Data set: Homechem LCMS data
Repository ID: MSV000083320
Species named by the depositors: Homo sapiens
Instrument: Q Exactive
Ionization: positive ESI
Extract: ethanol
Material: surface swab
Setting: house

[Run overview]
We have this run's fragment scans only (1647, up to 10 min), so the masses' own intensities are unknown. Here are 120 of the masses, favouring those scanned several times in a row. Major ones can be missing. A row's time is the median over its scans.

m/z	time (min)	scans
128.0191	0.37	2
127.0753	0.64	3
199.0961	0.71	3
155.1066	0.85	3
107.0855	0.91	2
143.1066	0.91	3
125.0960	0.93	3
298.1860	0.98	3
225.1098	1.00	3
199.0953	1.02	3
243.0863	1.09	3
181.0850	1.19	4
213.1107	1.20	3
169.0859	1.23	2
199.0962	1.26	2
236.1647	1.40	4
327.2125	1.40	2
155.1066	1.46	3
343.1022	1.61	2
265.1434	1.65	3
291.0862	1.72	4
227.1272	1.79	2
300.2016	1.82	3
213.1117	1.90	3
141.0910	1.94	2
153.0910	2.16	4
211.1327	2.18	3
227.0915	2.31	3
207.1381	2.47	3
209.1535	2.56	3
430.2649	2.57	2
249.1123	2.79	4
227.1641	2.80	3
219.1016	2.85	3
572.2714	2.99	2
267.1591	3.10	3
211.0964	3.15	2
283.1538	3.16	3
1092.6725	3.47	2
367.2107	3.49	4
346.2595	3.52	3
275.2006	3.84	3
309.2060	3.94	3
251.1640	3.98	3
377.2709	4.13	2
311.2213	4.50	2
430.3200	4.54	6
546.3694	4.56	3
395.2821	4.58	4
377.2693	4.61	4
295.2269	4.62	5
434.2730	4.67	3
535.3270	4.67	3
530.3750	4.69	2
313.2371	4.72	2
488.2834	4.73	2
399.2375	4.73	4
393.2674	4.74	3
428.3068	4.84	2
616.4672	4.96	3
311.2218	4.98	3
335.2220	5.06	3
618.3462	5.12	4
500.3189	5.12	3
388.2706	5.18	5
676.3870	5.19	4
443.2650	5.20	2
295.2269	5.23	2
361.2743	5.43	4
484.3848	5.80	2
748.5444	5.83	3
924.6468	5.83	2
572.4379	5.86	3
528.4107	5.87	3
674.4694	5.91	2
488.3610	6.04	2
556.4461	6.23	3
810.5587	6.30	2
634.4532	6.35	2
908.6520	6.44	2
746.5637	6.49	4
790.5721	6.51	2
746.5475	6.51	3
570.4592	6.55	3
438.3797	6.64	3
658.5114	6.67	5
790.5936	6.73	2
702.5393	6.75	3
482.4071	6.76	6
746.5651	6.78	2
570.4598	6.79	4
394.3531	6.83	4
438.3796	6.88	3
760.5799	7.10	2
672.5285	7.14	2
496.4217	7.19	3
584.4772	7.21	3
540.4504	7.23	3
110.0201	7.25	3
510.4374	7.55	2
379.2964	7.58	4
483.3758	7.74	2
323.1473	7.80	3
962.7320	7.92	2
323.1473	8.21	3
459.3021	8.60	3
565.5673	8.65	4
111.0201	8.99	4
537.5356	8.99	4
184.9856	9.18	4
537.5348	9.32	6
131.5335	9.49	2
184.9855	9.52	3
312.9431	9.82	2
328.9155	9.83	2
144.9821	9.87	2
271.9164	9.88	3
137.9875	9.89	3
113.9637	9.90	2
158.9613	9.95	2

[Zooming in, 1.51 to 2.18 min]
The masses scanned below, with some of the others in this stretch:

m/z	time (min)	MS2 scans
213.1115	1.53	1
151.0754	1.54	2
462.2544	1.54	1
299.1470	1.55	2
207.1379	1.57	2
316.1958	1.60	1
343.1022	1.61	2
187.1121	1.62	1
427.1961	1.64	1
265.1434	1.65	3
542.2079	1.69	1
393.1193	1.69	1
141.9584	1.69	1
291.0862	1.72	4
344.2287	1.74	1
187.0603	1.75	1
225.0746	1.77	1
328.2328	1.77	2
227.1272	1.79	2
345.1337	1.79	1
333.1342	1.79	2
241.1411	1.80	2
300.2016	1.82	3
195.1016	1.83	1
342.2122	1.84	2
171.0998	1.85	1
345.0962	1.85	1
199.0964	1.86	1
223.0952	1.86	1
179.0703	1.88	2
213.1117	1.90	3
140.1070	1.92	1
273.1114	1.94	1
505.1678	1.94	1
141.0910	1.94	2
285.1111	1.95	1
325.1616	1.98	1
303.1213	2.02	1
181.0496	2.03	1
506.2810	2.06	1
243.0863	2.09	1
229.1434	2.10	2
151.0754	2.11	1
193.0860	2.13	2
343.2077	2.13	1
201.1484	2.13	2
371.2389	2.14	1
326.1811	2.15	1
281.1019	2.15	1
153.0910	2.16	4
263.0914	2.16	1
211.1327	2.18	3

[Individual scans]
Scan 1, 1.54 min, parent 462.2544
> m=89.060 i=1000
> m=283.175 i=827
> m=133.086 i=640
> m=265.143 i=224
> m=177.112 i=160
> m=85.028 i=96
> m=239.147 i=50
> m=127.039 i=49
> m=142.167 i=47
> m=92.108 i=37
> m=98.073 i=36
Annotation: Likely formula C18H36O12 ([M+NH4]+, ion C18H40NO12+). Confidence 0.97. Likely class: Organooxygen compounds.
Peak assignments: m/z 85.028 C4H5O2+; m/z 89.060 C4H9O2+; m/z 127.039 C6H7O3+; m/z 133.086 C6H13O3+; m/z 177.112 C8H17O4+; m/z 283.175 C12H27O7+ loss of C6H13NO5
Possible structures for C18H36O12 [M+NH4]+ (probability): OCCOCCOCCOCCOCCOCCOC1OC(CO)C(O)C(O)C1O (in silico) (0.20); none of these (0.80)

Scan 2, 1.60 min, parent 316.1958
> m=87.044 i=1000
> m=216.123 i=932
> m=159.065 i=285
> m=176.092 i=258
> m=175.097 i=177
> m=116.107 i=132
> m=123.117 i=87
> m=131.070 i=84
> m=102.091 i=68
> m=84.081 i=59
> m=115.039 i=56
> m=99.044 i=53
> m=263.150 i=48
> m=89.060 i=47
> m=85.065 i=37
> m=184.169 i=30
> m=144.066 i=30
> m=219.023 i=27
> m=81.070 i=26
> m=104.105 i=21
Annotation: Fragments with one fitting formula: 131.070 C6H11O3+, 123.117 C9H15+, 116.107 C6H14NO+, 115.039 C5H7O3+, 102.091 C5H12NO+, 99.044 C5H7O2+, 87.044 C4H7O2+, 84.081 C5H10N+.

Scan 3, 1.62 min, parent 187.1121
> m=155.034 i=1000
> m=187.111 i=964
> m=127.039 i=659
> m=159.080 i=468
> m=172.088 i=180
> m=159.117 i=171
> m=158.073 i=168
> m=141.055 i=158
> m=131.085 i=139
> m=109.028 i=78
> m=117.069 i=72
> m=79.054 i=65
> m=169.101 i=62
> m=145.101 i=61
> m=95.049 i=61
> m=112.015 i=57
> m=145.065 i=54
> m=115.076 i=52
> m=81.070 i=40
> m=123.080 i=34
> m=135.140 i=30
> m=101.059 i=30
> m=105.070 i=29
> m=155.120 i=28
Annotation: Tentative composition C13H15O+.

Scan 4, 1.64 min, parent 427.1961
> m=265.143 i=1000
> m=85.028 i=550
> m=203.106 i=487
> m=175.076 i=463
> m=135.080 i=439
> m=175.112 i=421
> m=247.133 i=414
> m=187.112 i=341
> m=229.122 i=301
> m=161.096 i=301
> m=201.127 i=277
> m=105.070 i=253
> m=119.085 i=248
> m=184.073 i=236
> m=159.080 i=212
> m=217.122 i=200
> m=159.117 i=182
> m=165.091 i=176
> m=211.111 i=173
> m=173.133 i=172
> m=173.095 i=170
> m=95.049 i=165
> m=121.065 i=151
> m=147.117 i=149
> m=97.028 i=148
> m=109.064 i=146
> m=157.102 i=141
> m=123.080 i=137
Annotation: Likely formula C21H30O9 ([M+H]+, ion C21H31O9+). Confidence 0.93.
Peak assignments: m/z 85.028 C4H5O2+; m/z 95.049 C6H7O+; m/z 97.028 C5H5O2+; m/z 105.070 C8H9+; m/z 109.064 C7H9O+; m/z 119.085 C9H11+; m/z 121.065 C8H9O+; m/z 123.080 C8H11O+; m/z 135.080 C9H11O+; m/z 147.117 C11H15+; m/z 157.102 C12H13+; m/z 159.080 C11H11O+; m/z 159.117 C12H15+; m/z 161.096 C11H13O+; m/z 165.091 C10H13O2+; m/z 173.095 C12H13O+; m/z 173.133 C13H17+; m/z 175.076 C11H11O2+; m/z 175.112 C12H15O+; m/z 187.112 C13H15O+; m/z 201.127 C14H17O+; m/z 203.106 C13H15O2+; m/z 211.111 C15H15O+; m/z 217.122 C14H17O2+; m/z 229.122 C15H17O2+ loss of C6H14O7; m/z 247.133 C15H19O3+ loss of C6H12O6; m/z 265.143 C15H21O4+ loss of C6H10O5

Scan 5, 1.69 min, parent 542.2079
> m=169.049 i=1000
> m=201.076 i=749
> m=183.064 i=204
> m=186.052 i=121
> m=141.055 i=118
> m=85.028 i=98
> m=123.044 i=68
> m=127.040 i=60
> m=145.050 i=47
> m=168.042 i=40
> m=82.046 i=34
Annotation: Likely formula C21H32O15 ([M+NH4]+, ion C21H36NO15+). Confidence 1.00. Likely class: Organooxygen compounds.
Peak assignments: m/z 85.028 C4H5O2+; m/z 123.044 C7H7O2+; m/z 127.040 C6H7O3+; m/z 141.055 C7H9O3+; m/z 145.050 C6H9O4+; m/z 169.049 C8H9O4+; m/z 183.064 C9H11O4+; m/z 186.052 C8H10O5+•; m/z 201.076 C9H13O5+
Possible structures for C21H32O15 [M+NH4]+ (probability): COc1cc(OC2OC(CO)C(O)C(O)C2O)c(OC)c(OC)c1OC1OC(CO)C(O)C(O)C1O (in silico) (0.13); COc1cc(OC)c(OC2OC(CO)C(O)C(O)C2O)c(OC)c1OC1OC(CO)C(O)C(O)C1O (in silico) (0.03); none of these (0.84)

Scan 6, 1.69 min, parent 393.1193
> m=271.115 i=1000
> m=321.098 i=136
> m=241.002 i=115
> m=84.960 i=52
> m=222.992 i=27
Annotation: Ranked ion formulas (unconfirmed): C14H26NaO9S+, score 0.65. Top candidate: [M+Na]+ of C14H26O9S. Under C14H26NaO9S+: peaks explained: 321.098 C11H22NaO7S+, 271.115 C11H20NaO6+, 241.002 C6H9O8S+.

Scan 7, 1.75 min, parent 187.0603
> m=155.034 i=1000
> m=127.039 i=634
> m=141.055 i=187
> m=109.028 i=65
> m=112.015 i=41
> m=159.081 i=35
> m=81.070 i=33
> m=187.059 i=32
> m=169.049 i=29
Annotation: Likely formula C8H10O5 ([M+H]+, ion C8H11O5+). Confidence 0.97.
Peak assignments: m/z 109.028 C6H5O2+ loss of C2H6O3; m/z 127.039 C6H7O3+ loss of C2H4O2; m/z 141.055 C7H9O3+ loss of CH2O2; m/z 155.034 C7H7O4+ loss of CH4O; m/z 187.059 precursor
Possible structures for C8H10O5 [M+H]+ (probability): 5,6-dimethoxybenzene-1,2,4-triol, COc1c(O)cc(O)c(O)c1OC (0.08); 3,6-dimethoxybenzene-1,2,4-triol, COc1cc(O)c(OC)c(O)c1O (in silico) (0.07); 2,4-dimethoxybenzene-1,3,5-triol, COc1c(O)cc(O)c(OC)c1O (0.04); 4R-Talactone B, COC(=O)CC1=C(O)C(=O)OC1C (0.04); none of these (0.77)

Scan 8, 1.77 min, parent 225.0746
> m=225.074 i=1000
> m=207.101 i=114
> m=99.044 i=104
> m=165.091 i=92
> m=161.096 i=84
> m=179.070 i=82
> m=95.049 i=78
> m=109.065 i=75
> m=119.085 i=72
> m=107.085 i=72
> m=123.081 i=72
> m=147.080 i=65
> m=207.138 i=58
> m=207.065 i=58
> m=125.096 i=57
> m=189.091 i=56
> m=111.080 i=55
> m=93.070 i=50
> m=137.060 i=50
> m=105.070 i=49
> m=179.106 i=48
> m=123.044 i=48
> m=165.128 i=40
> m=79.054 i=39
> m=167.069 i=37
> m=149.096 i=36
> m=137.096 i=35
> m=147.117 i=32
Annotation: Tentative composition C9H14NaO5+. Confidence 0.54.
Peak assignments: m/z 79.054 C6H7+ loss of C3H7NaO5; m/z 93.070 C7H9+ loss of C2H5NaO5; m/z 95.049 C6H7O+ loss of C3H7NaO4; m/z 99.044 C5H7O2+ loss of C4H7NaO3; m/z 105.070 C8H9+; m/z 107.085 C8H11+ loss of CH3NaO5; m/z 109.065 C7H9O+ loss of C2H5NaO4; m/z 111.080 C7H11O+ loss of C2H3NaO4; m/z 123.044 C7H7O2+; m/z 123.081 C8H11O+ loss of CH3NaO4; m/z 137.060 C8H9O2+; m/z 225.074 precursor

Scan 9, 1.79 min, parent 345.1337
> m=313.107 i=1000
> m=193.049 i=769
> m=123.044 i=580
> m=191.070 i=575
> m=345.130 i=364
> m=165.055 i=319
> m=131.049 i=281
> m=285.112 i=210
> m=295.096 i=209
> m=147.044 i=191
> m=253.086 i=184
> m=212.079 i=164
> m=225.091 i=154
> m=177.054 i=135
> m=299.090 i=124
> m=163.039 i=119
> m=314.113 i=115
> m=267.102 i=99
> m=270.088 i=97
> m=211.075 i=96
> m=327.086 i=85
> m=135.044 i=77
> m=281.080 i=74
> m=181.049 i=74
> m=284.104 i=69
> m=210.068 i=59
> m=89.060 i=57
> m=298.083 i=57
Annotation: The ion is C19H21O6+. Confidence 0.98.
Peak assignments: m/z 89.060 C4H9O2+; m/z 123.044 C7H7O2+; m/z 131.049 C9H7O+; m/z 135.044 C8H7O2+; m/z 147.044 C9H7O2+ loss of C10H14O4; m/z 163.039 C9H7O3+ loss of C10H14O3; m/z 165.055 C9H9O3+ loss of C10H12O3; m/z 177.054 C10H9O3+ loss of C9H12O3; m/z 181.049 C9H9O4+ loss of C10H12O2; m/z 191.070 C11H11O3+ loss of C8H10O3; m/z 193.049 C10H9O4+ loss of C9H12O2; m/z 211.075 C14H11O2+ loss of C5H10O4; m/z 225.091 C15H13O2+ loss of C4H8O4; m/z 253.086 C16H13O3+ loss of C3H8O3; m/z 267.102 C17H15O3+ loss of C2H6O3; m/z 281.080 C17H13O4+; m/z 285.112 C17H17O4+ loss of C2H4O2; m/z 295.096 C18H15O4+; m/z 299.090 C17H15O5+ loss of C2H6O; m/z 313.107 C18H17O5+ loss of CH4O; m/z 345.130 precursor

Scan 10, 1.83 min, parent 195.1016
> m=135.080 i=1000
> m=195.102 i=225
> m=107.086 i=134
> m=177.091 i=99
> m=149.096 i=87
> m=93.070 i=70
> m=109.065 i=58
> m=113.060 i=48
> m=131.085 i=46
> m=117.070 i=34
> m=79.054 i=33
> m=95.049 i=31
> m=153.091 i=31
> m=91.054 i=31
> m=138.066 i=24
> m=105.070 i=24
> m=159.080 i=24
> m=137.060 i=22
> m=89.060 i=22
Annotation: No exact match. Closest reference: 3-hydroxy-4,6-nonadienoic acid, CCC=CC=CC(O)CC(=O)O ([M+H-H2O]+ 153.0910), shifted by +42.0106 (+C2H2O). That gives C11H15O3+. The formula is firmer than the structure.
Peak assignments: m/z 79.054 C6H7+ loss of C5H8O3; m/z 91.054 C7H7+ loss of C4H8O3; m/z 93.070 C7H9+ loss of C4H6O3; m/z 95.049 C6H7O+ loss of C5H8O2; m/z 105.070 C8H9+ loss of C3H6O3; m/z 107.086 C8H11+ loss of C3H4O3; m/z 109.065 C7H9O+ loss of C4H6O2; m/z 117.070 C9H9+ loss of C2H6O3; m/z 135.080 C9H11O+ loss of C2H4O2; m/z 137.060 C8H9O2+ loss of C3H6O; m/z 149.096 C10H13O+ loss of CH2O2; m/z 153.091 C9H13O2+ loss of C2H2O; m/z 159.080 C11H11O+ loss of 2 H2O; m/z 177.091 C11H13O2+ loss of H2O; m/z 195.102 precursor

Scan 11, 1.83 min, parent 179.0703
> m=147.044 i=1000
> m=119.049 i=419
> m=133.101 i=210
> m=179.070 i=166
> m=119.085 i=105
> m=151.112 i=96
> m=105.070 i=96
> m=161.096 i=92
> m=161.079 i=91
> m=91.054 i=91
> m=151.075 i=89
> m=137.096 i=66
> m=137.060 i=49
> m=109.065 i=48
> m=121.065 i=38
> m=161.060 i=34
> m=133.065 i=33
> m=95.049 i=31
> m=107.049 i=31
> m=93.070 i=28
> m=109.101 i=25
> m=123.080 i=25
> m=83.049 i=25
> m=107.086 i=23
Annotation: The ion is C10H11O3+. Confidence 1.00.
Peak assignments: m/z 91.054 C7H7+ loss of C3H4O3; m/z 105.070 C8H9+ loss of C2H2O3; m/z 109.065 C7H9O+ loss of C3H2O2; m/z 119.049 C8H7O+ loss of C2H4O2; m/z 137.060 C8H9O2+ loss of C2H2O; m/z 147.044 C9H7O2+ loss of CH4O; m/z 151.075 C9H11O2+ loss of CO; m/z 179.070 precursor

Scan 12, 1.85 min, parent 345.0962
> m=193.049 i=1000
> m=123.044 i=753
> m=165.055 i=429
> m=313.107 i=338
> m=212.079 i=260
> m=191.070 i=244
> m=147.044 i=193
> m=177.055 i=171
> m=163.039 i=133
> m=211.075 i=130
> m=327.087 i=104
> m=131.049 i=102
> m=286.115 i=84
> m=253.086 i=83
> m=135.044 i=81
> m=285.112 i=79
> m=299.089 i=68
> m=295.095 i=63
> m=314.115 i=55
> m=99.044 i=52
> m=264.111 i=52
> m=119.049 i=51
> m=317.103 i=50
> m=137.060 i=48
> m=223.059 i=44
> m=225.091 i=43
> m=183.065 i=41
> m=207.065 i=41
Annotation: The ion is C18H17O7+. Confidence 1.00.
Peak assignments: m/z 99.044 C5H7O2+; m/z 119.049 C8H7O+; m/z 123.044 C7H7O2+; m/z 131.049 C9H7O+; m/z 135.044 C8H7O2+; m/z 137.060 C8H9O2+; m/z 147.044 C9H7O2+ loss of C9H10O5; m/z 163.039 C9H7O3+ loss of C9H10O4; m/z 165.055 C9H9O3+ loss of C9H8O4; m/z 177.055 C10H9O3+ loss of C8H8O4; m/z 183.065 C9H11O4+ loss of C9H6O3; m/z 191.070 C11H11O3+ loss of C7H6O4; m/z 193.049 C10H9O4+ loss of C8H8O3; m/z 207.065 C11H11O4+ loss of C7H6O3; m/z 211.075 C14H11O2+ loss of C4H6O5; m/z 223.059 C11H11O5+ loss of C7H6O2; m/z 225.091 C15H13O2+ loss of C3H4O5; m/z 253.086 C16H13O3+ loss of C2H4O4; m/z 317.103 C17H17O6+ loss of CO; m/z 327.087 C18H15O6+ loss of H2O

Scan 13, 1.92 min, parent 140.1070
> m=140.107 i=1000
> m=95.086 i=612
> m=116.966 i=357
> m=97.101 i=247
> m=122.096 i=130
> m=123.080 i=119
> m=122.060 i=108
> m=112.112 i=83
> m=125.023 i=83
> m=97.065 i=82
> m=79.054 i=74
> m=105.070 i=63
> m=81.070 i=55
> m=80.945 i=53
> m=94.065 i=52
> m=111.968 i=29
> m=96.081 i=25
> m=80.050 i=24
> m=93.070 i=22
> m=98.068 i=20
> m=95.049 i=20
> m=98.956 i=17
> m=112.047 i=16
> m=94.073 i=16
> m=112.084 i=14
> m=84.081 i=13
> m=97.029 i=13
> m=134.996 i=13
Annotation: The ion is C8H14NO+. Confidence 1.00.
Peak assignments: m/z 79.054 C6H7+ loss of C2H7NO; m/z 81.070 C6H9+ loss of C2H5NO; m/z 94.065 C6H8N+ loss of C2H6O; m/z 95.086 C7H11+ loss of CH3NO; m/z 96.081 C6H10N+ loss of C2H4O; m/z 97.065 C6H9O+ loss of C2H5N; m/z 97.101 C7H13+ loss of HNCO; m/z 105.070 C8H9+ loss of H2O + NH3; m/z 112.112 C7H14N+ loss of CO; m/z 122.096 C8H12N+ loss of H2O; m/z 123.080 C8H11O+ loss of NH3; m/z 140.107 precursor

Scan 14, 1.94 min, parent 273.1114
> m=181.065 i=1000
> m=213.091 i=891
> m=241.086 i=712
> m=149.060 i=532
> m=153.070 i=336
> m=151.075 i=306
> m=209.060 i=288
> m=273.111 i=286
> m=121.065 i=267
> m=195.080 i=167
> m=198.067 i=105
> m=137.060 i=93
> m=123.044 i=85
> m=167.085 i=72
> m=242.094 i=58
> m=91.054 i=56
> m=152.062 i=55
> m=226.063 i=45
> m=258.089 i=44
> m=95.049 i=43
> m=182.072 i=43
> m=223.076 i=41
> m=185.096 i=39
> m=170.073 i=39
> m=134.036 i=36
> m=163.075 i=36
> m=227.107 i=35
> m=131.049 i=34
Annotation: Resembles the [M+H]+ spectrum of Rhapontigenin (COc1ccc(C=Cc2cc(O)cc(O)c2)cc1O, m/z 259.0965); the precursor differs by +CH2. Ion C16H17O4+, neutral C16H16O4. Probably one more CH2 (methylated form or homolog); the site is not known. The formula is firmer than the structure.
Peak assignments: m/z 91.054 C7H7+ loss of C9H10O4; m/z 95.049 C6H7O+ loss of C10H10O3; m/z 121.065 C8H9O+ loss of C8H8O3; m/z 123.044 C7H7O2+ loss of C9H10O2; m/z 131.049 C9H7O+ loss of C7H10O3; m/z 137.060 C8H9O2+ loss of C8H8O2; m/z 149.060 C9H9O2+ loss of C7H8O2; m/z 151.075 C9H11O2+ loss of C7H6O2; m/z 153.070 C12H9+ loss of C4H8O4; m/z 163.075 C10H11O2+ loss of C6H6O2; m/z 167.085 C13H11+ loss of C3H6O4; m/z 181.065 C13H9O+ loss of C3H8O3; m/z 185.096 C13H13O+ loss of C3H4O3; m/z 195.080 C14H11O+ loss of C2H6O3; m/z 198.067 C13H10O2+•; m/z 209.060 C14H9O2+; m/z 213.091 C14H13O2+ loss of C2H4O2; m/z 223.076 C15H11O2+; m/z 227.107 C15H15O2+ loss of CH2O2; m/z 241.086 C15H13O3+ loss of CH4O; m/z 273.111 precursor

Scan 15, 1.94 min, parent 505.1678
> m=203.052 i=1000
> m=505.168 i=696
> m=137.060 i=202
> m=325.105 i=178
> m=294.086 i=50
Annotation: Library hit: Hovetrichoside A; C23H30O11; [M+Na]+; COc1cc(C(CO)C(OC2OC(CO)C(O)C(O)C2O)c2ccc(O)c(OC)c2)ccc1O. A positional isomer or stereoisomer could give the same spectrum. Compound class: Stilbenes.
Peak assignments: m/z 137.060 C8H9O2+; m/z 203.052 C6H12NaO6+; m/z 325.105 C17H18NaO5+ loss of C6H12O6; m/z 505.168 precursor

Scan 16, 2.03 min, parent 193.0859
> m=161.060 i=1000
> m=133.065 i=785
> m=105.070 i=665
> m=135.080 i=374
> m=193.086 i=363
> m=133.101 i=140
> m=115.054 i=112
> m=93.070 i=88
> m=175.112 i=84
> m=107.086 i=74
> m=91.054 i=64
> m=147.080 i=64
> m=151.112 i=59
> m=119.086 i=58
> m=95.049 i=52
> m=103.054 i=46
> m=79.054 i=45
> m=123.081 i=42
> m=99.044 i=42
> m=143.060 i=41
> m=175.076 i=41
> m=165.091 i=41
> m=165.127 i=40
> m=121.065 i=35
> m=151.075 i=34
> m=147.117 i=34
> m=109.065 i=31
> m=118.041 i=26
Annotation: The ion is C11H13O3+. Confidence 1.00.
Peak assignments: m/z 79.054 C6H7+ loss of C5H6O3; m/z 91.054 C7H7+ loss of C4H6O3; m/z 93.070 C7H9+ loss of C4H4O3; m/z 95.049 C6H7O+ loss of C5H6O2; m/z 99.044 C5H7O2+ loss of C6H6O; m/z 103.054 C8H7+ loss of C3H6O3; m/z 105.070 C8H9+ loss of C3H4O3; m/z 107.086 C8H11+ loss of C3H2O3; m/z 115.054 C9H7+ loss of C2H6O3; m/z 119.086 C9H11+ loss of C2H2O3; m/z 123.081 C8H11O+ loss of C3H2O2; m/z 133.065 C9H9O+ loss of C2H4O2; m/z 135.080 C9H11O+ loss of C2H2O2; m/z 147.080 C10H11O+ loss of CH2O2; m/z 161.060 C10H9O2+ loss of CH4O; m/z 165.091 C10H13O2+ loss of CO; m/z 175.076 C11H11O2+ loss of H2O; m/z 193.086 precursor

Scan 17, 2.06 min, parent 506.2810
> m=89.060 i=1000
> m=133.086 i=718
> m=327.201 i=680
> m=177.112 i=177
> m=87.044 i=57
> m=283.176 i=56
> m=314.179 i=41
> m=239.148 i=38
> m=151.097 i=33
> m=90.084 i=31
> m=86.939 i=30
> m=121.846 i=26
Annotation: Likely formula C20H40O13 ([M+NH4]+, ion C20H44NO13+). Confidence 0.96. Likely class: Organooxygen compounds.
Peak assignments: m/z 87.044 C4H7O2+; m/z 89.060 C4H9O2+; m/z 133.086 C6H13O3+; m/z 177.112 C8H17O4+; m/z 283.176 C12H27O7+; m/z 327.201 C14H31O8+ loss of C6H13NO5
Possible structures for C20H40O13 [M+NH4]+ (probability): OCCOCCOCCOCCOCCOCCOCCOC1OC(CO)C(O)C(O)C1O (in silico) (0.20); none of these (0.80)

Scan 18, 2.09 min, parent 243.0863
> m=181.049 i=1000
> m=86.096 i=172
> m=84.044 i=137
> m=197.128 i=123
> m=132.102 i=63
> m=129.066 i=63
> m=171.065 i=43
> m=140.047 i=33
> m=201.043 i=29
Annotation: Fragments with one fitting formula: 84.044 C4H6NO+.

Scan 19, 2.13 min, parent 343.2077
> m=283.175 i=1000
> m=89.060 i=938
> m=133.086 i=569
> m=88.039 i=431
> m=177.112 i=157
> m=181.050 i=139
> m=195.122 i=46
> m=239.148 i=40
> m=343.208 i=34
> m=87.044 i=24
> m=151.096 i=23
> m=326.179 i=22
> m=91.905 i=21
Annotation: Tentatively NC(=O)OCCOCCOCCOCCOCCOCCO (C13H27NO8, [M+NH4]+). Confidence 0.62. Likely class: Carboxylic acids and derivatives.
Peak assignments: m/z 88.039 C3H6NO2+; m/z 89.060 C4H9O2+; m/z 133.086 C6H13O3+; m/z 177.112 C8H17O4+ loss of C5H14N2O4; m/z 181.050 C9H9O4+; m/z 195.122 C8H19O5+ loss of C5H12N2O3; m/z 283.175 C12H27O7+ loss of CH4N2O; m/z 343.208 precursor
Possible structures for C13H27NO8 [M+NH4]+ (probability): NC(=O)OCCOCCOCCOCCOCCOCCO (0.62); none of these (0.38)

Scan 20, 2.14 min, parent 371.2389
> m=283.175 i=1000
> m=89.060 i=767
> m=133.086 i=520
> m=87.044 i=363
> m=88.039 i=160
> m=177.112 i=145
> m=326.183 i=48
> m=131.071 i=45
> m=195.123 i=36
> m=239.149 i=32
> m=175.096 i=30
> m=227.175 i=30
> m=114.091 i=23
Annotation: Likely formula C15H31NO8 ([M+NH4]+, ion C15H35N2O8+). Confidence 0.90.
Peak assignments: m/z 87.044 C4H7O2+; m/z 88.039 C3H6NO2+; m/z 89.060 C4H9O2+; m/z 131.071 C6H11O3+; m/z 133.086 C6H13O3+; m/z 177.112 C8H17O4+ loss of C7H18N2O4; m/z 283.175 C12H27O7+ loss of C3H8N2O
Possible structures for C15H31NO8 [M+NH4]+ (probability): CC(N)C(=O)OCCOCCOCCOCCOCCOCCO (in silico) (0.07); CCNC(=O)OCCOCCOCCOCCOCCOCCO (in silico) (0.06); none of these (0.87)

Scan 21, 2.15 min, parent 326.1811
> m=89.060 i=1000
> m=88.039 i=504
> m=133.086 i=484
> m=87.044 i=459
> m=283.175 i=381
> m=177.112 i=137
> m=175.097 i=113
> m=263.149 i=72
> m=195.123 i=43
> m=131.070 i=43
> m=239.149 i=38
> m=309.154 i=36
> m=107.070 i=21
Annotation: Appears at about the same time as scan 19, and together they fit one molecule, C13H27NO8, as [M+NH4]+ there and [M+H]+ here. That would make the ion C13H28NO8+.
Peak assignments: m/z 87.044 C4H7O2+; m/z 88.039 C3H6NO2+; m/z 89.060 C4H9O2+; m/z 131.070 C6H11O3+ loss of C7H17NO5; m/z 133.086 C6H13O3+ loss of C7H15NO5; m/z 175.097 C8H15O4+ loss of C5H13NO4; m/z 177.112 C8H17O4+ loss of C5H11NO4; m/z 195.123 C8H19O5+ loss of C5H9NO3; m/z 263.149 C12H23O6+ loss of CH5NO2; m/z 283.175 C12H27O7+ loss of HNCO

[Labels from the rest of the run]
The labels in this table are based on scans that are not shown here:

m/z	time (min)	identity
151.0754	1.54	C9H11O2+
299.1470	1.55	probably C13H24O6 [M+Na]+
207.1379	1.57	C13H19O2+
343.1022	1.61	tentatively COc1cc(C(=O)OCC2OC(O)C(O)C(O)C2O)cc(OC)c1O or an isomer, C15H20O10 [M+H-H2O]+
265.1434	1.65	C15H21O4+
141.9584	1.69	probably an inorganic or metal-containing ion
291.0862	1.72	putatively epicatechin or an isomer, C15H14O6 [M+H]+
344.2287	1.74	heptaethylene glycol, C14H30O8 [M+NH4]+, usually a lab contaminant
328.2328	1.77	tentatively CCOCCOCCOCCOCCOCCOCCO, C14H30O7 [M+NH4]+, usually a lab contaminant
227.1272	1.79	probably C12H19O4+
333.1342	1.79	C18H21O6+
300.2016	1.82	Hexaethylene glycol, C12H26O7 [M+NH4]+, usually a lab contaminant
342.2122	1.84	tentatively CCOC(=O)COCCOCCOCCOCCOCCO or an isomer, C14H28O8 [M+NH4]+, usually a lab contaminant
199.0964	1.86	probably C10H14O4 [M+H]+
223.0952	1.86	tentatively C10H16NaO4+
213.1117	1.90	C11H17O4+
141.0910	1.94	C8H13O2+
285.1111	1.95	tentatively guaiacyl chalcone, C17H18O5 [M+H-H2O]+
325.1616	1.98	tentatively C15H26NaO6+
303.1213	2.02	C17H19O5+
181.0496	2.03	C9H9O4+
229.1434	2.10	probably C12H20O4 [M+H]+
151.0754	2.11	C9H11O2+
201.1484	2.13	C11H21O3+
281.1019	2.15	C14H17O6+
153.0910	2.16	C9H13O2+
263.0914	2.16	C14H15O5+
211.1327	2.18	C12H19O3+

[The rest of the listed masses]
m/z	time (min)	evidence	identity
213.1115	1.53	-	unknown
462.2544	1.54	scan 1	probably C18H36O12 [M+NH4]+
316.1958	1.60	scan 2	unknown
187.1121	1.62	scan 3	tentatively C13H15O+
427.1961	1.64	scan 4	probably C21H30O9 [M+H]+
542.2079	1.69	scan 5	probably C21H32O15 [M+NH4]+
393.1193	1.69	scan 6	unknown
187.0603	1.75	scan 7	probably C8H10O5 [M+H]+
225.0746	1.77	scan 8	tentatively C9H14NaO5+
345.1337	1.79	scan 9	C19H21O6+
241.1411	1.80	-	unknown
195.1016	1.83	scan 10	C11H15O3+
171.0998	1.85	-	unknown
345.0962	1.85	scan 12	C18H17O7+
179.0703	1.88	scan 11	C10H11O3+
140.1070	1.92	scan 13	C8H14NO+
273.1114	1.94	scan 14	probably C16H16O4 [M+H]+
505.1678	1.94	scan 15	putatively Hovetrichoside A or an isomer, C23H30O11 [M+Na]+
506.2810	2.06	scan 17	probably C20H40O13 [M+NH4]+
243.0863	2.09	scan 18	unknown
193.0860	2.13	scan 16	C11H13O3+
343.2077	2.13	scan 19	tentatively NC(=O)OCCOCCOCCOCCOCCOCCO, C13H27NO8 [M+NH4]+, usually a lab contaminant
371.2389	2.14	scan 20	probably C15H31NO8 [M+NH4]+
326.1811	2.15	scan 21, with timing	probably [M+H]+ of the molecule that gives 343.2077 (tentatively NC(=O)OCCOCCOCCOCCOCCOCCO), usually a lab contaminant

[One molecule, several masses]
- At 2.13 min, 2 masses probably come from one molecule, tentatively NC(=O)OCCOCCOCCOCCOCCOCCO (C13H27NO8), usually a lab contaminant: 343.2077 [M+NH4]+ and 326.1811 [M+H]+.